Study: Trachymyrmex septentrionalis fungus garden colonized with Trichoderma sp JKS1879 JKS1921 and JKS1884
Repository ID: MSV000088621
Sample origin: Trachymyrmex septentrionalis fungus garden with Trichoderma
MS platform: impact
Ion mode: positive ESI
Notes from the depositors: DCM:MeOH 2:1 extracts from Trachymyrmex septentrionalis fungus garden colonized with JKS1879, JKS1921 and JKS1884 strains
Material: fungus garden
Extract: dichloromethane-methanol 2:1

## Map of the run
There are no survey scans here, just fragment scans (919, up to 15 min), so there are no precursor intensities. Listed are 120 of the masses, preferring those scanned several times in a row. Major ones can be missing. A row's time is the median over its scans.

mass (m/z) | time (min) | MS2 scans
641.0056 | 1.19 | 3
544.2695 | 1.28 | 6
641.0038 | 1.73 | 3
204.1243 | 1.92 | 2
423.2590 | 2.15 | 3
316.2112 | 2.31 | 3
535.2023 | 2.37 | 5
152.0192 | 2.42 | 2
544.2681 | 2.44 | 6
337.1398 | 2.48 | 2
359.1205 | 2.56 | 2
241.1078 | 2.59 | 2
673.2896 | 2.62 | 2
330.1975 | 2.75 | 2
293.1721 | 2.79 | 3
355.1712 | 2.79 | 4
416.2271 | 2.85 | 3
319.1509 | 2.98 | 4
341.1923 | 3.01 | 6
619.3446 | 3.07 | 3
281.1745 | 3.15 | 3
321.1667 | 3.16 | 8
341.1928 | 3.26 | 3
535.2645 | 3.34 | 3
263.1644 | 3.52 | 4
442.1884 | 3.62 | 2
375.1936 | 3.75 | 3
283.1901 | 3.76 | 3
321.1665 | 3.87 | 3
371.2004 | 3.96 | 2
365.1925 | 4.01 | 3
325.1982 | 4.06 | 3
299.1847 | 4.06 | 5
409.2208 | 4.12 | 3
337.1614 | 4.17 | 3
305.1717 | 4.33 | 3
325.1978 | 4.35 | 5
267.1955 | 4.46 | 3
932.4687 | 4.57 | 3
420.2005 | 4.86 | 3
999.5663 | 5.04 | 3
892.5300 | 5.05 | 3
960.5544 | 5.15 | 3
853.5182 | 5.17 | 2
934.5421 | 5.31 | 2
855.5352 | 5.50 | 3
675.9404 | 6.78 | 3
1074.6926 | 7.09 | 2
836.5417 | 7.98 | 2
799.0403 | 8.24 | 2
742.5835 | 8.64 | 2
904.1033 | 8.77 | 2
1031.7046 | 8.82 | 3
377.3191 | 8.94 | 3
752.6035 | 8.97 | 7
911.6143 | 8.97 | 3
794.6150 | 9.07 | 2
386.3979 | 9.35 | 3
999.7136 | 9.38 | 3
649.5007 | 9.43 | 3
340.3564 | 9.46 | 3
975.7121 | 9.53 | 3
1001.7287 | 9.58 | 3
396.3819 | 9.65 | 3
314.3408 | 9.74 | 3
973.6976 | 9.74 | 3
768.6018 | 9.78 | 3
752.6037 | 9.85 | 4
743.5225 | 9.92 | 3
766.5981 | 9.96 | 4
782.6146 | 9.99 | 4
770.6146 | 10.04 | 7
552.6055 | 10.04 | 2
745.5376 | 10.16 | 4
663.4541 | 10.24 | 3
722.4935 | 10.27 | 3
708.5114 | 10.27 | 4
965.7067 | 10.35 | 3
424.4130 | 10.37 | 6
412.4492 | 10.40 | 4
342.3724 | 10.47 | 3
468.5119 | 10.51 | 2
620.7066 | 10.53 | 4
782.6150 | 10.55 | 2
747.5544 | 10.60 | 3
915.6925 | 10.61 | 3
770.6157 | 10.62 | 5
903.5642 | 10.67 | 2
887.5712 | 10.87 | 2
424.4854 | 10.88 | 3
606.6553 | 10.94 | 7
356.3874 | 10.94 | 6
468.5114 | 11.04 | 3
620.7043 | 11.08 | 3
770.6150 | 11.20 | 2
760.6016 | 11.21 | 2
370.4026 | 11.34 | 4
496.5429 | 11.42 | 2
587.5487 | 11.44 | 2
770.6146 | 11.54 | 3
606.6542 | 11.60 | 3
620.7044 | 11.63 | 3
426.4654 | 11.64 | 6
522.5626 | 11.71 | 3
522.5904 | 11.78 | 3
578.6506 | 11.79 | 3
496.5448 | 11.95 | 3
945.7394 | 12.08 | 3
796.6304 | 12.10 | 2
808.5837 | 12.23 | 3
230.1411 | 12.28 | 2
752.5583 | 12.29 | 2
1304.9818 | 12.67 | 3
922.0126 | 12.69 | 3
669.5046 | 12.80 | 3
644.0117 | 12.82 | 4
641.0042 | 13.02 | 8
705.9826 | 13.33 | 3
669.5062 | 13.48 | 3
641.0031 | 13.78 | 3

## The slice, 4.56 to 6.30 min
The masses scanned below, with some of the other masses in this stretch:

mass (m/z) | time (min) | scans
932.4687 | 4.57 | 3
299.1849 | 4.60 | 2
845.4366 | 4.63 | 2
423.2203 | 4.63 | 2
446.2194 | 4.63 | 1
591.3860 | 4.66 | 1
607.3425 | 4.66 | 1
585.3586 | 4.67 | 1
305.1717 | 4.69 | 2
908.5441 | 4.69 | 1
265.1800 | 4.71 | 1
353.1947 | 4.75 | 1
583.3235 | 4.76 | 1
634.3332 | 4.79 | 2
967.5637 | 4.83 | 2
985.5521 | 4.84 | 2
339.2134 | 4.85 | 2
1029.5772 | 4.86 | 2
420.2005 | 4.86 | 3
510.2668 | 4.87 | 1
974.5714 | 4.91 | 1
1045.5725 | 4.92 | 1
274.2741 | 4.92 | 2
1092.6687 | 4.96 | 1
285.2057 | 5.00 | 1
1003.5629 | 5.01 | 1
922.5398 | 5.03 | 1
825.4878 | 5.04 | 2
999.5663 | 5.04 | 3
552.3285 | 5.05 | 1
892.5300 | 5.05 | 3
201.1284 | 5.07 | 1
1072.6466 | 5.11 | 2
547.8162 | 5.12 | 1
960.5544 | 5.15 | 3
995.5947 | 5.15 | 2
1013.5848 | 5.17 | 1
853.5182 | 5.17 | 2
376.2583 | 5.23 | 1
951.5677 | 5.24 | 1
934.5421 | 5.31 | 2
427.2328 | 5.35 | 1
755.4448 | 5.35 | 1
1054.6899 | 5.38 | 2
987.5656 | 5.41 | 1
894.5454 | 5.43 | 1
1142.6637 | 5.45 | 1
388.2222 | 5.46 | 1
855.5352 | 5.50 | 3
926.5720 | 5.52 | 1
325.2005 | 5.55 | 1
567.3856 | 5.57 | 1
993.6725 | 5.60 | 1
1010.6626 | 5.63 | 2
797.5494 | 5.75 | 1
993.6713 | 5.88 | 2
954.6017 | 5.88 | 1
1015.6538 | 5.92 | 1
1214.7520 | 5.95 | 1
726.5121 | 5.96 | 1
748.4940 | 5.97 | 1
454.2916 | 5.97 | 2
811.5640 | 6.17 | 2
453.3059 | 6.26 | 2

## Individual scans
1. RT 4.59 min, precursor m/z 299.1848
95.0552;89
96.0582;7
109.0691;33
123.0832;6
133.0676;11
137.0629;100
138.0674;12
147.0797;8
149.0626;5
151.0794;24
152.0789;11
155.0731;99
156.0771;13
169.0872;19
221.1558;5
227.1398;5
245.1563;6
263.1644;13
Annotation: Likely formula C16H26O5 ([M+H]+, ion C16H27O5+). Some main peaks are unassigned, so the spectrum may be mixed.

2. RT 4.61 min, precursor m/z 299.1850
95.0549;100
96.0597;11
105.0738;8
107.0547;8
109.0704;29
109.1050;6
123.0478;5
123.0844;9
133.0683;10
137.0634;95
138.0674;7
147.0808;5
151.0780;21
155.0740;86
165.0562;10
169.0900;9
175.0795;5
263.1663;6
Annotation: Likely formula C16H26O5 ([M+H]+, ion C16H27O5+). Some main peaks are unassigned, so the spectrum may be mixed.

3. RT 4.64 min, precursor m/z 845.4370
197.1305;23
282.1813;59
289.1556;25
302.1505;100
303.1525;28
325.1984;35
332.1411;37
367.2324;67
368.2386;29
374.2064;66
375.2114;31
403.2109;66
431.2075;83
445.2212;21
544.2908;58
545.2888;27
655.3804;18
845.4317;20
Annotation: Unassigned.

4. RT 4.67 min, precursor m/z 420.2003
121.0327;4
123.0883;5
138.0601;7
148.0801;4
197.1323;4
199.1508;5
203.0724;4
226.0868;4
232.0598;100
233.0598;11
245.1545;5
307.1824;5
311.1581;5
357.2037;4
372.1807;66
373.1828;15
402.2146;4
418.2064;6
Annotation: Likely formula C22H29NO7 ([M+H]+, ion C22H30NO7+). This scan alone may not settle the call. Estimated probability 0.73.
Peaks:
  m/z 197.1323 C15H17+
  m/z 199.1508 C15H19+
  m/z 203.0724 C12H11O3+
  m/z 226.0868 C14H12NO2+ (C8H18O5 lost)
  m/z 232.0598 C9H12O7+•
  m/z 245.1545 C16H21O2+ (C6H9NO5 lost)
  m/z 372.1807 C21H26NO5+ (CH4O2 lost)

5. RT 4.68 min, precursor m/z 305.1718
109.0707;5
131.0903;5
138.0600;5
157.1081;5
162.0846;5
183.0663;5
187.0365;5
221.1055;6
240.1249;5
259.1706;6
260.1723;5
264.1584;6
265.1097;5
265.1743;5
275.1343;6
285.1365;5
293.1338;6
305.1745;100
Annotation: Ion formula C16H26NaO4+; adduct and structure open. Another ion of the same compound would help confirm this.

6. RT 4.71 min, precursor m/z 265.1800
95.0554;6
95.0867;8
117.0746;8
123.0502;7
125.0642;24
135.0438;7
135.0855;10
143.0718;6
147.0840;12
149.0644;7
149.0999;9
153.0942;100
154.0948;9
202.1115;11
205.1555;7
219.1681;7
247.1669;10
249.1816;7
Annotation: Ion formula C16H25O3+; adduct and structure open. Some main peaks are unassigned, so the spectrum may be mixed.

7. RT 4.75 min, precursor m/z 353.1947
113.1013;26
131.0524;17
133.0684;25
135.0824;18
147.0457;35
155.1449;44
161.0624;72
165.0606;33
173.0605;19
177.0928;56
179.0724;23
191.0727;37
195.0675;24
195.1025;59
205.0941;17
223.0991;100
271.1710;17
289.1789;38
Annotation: Likely formula C19H28O6 ([M+H]+, ion C19H29O6+). Estimated probability 0.77.
Peaks:
  m/z 135.0824 C9H11O+
  m/z 147.0457 C9H7O2+
  m/z 155.1449 C10H19O+ (C9H10O5 lost)
  m/z 173.0605 C11H9O2+
  m/z 177.0928 C11H13O2+ (C8H16O4 lost)
  m/z 179.0724 C10H11O3+ (C9H18O3 lost)
  m/z 191.0727 C11H11O3+ (C8H18O3 lost)
  m/z 195.0675 C10H11O4+ (C9H18O2 lost)
  m/z 195.1025 C11H15O3+ (C8H14O3 lost)
  m/z 223.0991 C12H15O4+ (C7H14O2 lost)
  m/z 271.1710 C18H23O2+

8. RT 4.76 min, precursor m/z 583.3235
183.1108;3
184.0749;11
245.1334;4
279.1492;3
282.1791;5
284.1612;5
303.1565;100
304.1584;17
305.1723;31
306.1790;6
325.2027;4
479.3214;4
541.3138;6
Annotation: Tentative composition C32H48NaO8+. Estimated probability 0.80.
Peaks:
  m/z 303.1565 C16H24NaO4+
  m/z 305.1723 C16H26NaO4+
  m/z 541.3138 C30H46NaO7+ (C2H2O lost)

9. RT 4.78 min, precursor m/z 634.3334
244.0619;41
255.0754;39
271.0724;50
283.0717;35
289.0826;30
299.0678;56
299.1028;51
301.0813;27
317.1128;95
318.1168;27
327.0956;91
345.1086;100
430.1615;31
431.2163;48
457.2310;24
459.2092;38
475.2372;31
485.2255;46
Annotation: Ranked ion formulas (unconfirmed): C32H48N3O10+ 0.12.

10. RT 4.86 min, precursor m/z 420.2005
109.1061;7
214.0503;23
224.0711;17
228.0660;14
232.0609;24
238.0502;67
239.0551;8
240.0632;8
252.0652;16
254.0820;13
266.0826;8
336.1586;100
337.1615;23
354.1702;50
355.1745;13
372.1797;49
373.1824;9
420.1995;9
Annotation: Likely formula C22H29NO7 ([M+H]+, ion C22H30NO7+). Estimated probability 0.83.
Peaks:
  m/z 214.0503 C12H8NO3+
  m/z 224.0711 C14H10NO2+
  m/z 228.0660 C13H10NO3+ (C9H20O4 lost)
  m/z 232.0609 C12H10NO4+ (C10H20O3 lost)
  m/z 238.0502 C11H10O6+•
  m/z 252.0652 C12H12O6+•
  m/z 354.1702 C21H24NO4+
  m/z 372.1797 C21H26NO5+ (CH4O2 lost)
  m/z 420.1995 precursor

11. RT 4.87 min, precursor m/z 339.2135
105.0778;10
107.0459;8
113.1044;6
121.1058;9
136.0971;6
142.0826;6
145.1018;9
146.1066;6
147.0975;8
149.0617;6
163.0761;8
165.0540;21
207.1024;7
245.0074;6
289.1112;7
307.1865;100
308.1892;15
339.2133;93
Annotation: Fragments with one fitting formula: 145.1018 C11H13+, 136.0971 C5H14NO3+.

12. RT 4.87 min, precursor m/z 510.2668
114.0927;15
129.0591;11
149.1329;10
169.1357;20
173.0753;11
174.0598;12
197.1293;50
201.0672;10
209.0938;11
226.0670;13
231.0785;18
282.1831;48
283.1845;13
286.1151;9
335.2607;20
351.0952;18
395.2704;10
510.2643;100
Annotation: Fragments with one fitting formula: 169.1357 C9H17N2O+, 149.1329 C11H17+, 114.0927 C6H12NO+.

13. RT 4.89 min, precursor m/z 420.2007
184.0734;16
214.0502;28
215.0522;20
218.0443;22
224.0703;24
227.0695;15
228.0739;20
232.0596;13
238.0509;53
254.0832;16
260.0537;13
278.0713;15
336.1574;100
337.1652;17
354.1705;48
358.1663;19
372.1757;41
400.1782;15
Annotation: Tentative composition C22H30NO7+. Estimated probability 0.54.
Peaks:
  m/z 214.0502 C12H8NO3+
  m/z 218.0443 C11H8NO4+
  m/z 224.0703 C14H10NO2+
  m/z 232.0596 C9H12O7+•
  m/z 336.1574 C18H24O6+•
  m/z 337.1652 C18H25O6+ (C4H5NO lost)
  m/z 354.1705 C21H24NO4+
  m/z 358.1663 C20H24NO5+ (C2H6O2 lost)

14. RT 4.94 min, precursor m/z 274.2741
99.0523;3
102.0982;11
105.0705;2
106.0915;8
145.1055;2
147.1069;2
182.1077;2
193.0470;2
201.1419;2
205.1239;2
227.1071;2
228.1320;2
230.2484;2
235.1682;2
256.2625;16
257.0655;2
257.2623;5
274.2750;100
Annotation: Tentative composition C16H36NO2+.

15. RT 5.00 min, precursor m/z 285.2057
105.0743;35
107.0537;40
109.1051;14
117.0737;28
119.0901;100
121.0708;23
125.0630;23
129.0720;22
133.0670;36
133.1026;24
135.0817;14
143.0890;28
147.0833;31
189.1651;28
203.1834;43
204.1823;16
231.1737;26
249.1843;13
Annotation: Likely formula C16H28O4 ([M+H]+, ion C16H29O4+). Some main peaks are unassigned, so the spectrum may be mixed.

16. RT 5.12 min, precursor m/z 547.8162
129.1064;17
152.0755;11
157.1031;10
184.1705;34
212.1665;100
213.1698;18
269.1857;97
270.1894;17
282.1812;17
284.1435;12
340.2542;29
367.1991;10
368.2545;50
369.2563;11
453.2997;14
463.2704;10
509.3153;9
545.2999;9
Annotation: Fragments with one fitting formula: 157.1031 C12H13+.

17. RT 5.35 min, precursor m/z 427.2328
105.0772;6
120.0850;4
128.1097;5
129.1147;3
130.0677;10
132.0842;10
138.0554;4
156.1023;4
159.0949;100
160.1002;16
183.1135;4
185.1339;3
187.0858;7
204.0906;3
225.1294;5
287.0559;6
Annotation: Tentative composition C23H31N4O4+. Some main peaks are unassigned, so the spectrum may be mixed.

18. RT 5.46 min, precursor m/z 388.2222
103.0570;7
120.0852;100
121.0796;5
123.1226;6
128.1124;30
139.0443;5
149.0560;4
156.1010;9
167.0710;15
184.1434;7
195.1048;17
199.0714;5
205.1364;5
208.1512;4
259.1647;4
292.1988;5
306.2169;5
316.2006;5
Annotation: Tentative composition C21H30N3O4+. Some main peaks are unassigned, so the spectrum may be mixed.

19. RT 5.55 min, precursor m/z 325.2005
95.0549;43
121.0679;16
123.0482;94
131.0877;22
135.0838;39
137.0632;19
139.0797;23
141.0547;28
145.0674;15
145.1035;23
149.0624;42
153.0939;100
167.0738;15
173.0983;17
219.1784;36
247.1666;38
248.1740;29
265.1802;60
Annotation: Likely formula C18H28O5 ([M+H]+, ion C18H29O5+). Some main peaks are unassigned, so the spectrum may be mixed.

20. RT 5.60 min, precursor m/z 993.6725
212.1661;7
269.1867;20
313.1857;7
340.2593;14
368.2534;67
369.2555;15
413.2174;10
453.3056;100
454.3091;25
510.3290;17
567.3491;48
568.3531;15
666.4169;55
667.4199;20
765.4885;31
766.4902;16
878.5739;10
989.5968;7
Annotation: Likely formula C49H88N10O11 ([M+H]+, ion C49H89N10O11+). Estimated probability 0.78.
Peaks:
  m/z 212.1661 C12H22NO2+

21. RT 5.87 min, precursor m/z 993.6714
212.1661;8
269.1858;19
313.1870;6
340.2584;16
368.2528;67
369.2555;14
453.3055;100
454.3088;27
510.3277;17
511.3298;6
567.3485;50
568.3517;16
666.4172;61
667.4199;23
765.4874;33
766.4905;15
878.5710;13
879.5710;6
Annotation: Likely formula C49H88N10O11 ([M+H]+, ion C49H89N10O11+). Estimated probability 0.78.
Peaks:
  m/z 212.1661 C12H22NO2+

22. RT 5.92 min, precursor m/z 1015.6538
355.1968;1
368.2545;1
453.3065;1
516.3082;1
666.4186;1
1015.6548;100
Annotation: Elutes with scan 21, and together they fit one molecule, C49H88N10O11, as [M+H]+ there and [M+Na]+ here. The ion is then C49H88N10NaO11+.

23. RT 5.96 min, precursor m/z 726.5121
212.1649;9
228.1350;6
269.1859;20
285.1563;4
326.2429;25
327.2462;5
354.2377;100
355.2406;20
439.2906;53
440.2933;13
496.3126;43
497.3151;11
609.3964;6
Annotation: Likely formula C36H67N7O8 ([M+H]+, ion C36H68N7O8+). Estimated probability 0.95. Likely class: Polypeptides.
Peaks:
  m/z 212.1649 C12H22NO2+
  m/z 228.1350 C10H18N3O3+
  m/z 326.2429 C12H32N5O5+
  m/z 354.2377 C13H32N5O6+
  m/z 609.3964 C30H53N6O7+ (C6H15NO lost)

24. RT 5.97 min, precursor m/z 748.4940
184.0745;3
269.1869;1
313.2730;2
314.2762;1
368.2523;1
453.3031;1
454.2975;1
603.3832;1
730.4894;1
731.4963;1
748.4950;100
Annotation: Elutes with scan 23, and together they fit one molecule, C36H67N7O8, as [M+H]+ there and [M+Na]+ here. Without that clue: Fragments are those of a phosphatidylcholine. Mass fits PC 34:7, C42H70NO8P, as [M+H]+.
Peaks:
  m/z 184.0745 C5H15NO4P+
  m/z 313.2730 C19H37O3+
  m/z 603.3832 C35H56O6P+ (C7H15NO2 lost)
  m/z 730.4894 C42H69NO7P+ (H2O lost)
  m/z 731.4963 C42H70NO7P+•
  m/z 748.4950 precursor

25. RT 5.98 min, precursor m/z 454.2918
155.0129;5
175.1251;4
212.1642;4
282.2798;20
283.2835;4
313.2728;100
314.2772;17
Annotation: [M+H]+ of LPE 16:0, C21H44NO7P (rule-based lipid annotation). Branching and the place of the chain on the backbone are not determined.
Peaks:
  m/z 282.2798 C18H36NO+ (C3H9O6P lost)

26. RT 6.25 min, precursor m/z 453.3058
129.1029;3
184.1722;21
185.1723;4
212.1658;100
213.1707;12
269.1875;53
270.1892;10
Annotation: Tentative composition C23H41N4O5+. Estimated probability 0.70.
Peaks:
  m/z 212.1658 C12H22NO2+
  m/z 269.1875 C14H25N2O3+ (C9H16N2O2 lost)

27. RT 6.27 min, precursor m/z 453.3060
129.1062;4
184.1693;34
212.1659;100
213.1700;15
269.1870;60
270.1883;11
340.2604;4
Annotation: Tentative composition C23H41N4O5+. Estimated probability 0.70.
Peaks:
  m/z 212.1659 C12H22NO2+
  m/z 269.1870 C14H25N2O3+ (C9H16N2O2 lost)
  m/z 340.2604 C18H34N3O3+ (C5H7NO2 lost)

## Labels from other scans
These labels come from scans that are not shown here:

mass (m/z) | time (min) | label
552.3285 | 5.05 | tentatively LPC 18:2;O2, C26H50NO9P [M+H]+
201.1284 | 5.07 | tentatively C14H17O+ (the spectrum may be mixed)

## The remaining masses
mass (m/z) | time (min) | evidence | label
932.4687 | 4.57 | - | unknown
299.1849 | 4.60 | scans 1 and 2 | probably C16H26O5 [M+H]+ (the spectrum may be mixed)
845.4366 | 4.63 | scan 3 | unknown
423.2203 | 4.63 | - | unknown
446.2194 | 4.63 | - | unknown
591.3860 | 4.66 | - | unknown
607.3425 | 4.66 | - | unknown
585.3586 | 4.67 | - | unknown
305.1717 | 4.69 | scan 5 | probably C16H26NaO4+
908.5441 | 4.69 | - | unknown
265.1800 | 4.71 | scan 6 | probably C16H25O3+ (the spectrum may be mixed)
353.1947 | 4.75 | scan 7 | probably C19H28O6 [M+H]+
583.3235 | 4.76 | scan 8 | tentatively C32H48NaO8+
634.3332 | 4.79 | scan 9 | unknown
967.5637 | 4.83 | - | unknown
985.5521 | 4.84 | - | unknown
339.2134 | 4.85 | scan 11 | unknown
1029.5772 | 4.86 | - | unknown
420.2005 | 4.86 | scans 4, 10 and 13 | probably C22H29NO7 [M+H]+
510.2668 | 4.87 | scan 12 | unknown
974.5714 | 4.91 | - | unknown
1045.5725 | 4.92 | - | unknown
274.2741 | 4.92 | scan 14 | tentatively C16H36NO2+
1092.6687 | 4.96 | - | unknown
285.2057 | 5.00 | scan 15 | probably C16H28O4 [M+H]+ (the spectrum may be mixed)
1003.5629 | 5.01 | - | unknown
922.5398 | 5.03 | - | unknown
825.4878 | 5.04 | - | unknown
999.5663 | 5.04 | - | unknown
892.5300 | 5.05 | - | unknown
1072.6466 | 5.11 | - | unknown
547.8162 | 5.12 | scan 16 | unknown
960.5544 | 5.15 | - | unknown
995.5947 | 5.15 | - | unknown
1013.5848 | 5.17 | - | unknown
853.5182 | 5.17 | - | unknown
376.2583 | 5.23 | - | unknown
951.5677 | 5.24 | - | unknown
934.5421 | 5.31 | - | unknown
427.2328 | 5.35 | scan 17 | tentatively C23H31N4O4+ (the spectrum may be mixed)
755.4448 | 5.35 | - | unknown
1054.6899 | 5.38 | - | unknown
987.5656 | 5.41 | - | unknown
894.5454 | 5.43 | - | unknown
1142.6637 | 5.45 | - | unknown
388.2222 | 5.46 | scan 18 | tentatively C21H30N3O4+ (the spectrum may be mixed)
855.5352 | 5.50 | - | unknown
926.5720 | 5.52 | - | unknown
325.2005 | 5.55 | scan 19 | probably C18H28O5 [M+H]+ (the spectrum may be mixed)
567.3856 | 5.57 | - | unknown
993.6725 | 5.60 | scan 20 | probably C49H88N10O11 [M+H]+
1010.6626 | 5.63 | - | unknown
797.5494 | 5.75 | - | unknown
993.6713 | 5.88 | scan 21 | probably C49H88N10O11 [M+H]+
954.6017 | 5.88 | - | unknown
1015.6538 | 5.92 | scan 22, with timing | probably [M+Na]+ of the molecule that gives 993.6713 (C49H88N10O11)
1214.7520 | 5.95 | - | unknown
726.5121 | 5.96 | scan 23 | probably C36H67N7O8 [M+H]+
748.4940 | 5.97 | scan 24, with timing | PC 34:7, C42H70NO8P [M+H]+, though it may just be [M+Na]+ of the molecule that gives 726.5121 (C36H67N7O8)
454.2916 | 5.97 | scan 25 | LPE 16:0, C21H44NO7P [M+H]+
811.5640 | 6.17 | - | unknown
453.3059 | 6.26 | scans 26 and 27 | tentatively C23H41N4O5+

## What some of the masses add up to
- At 5.88 min, 2 masses probably come from one molecule, C49H88N10O11: 993.6713 [M+H]+ and 1015.6538 [M+Na]+.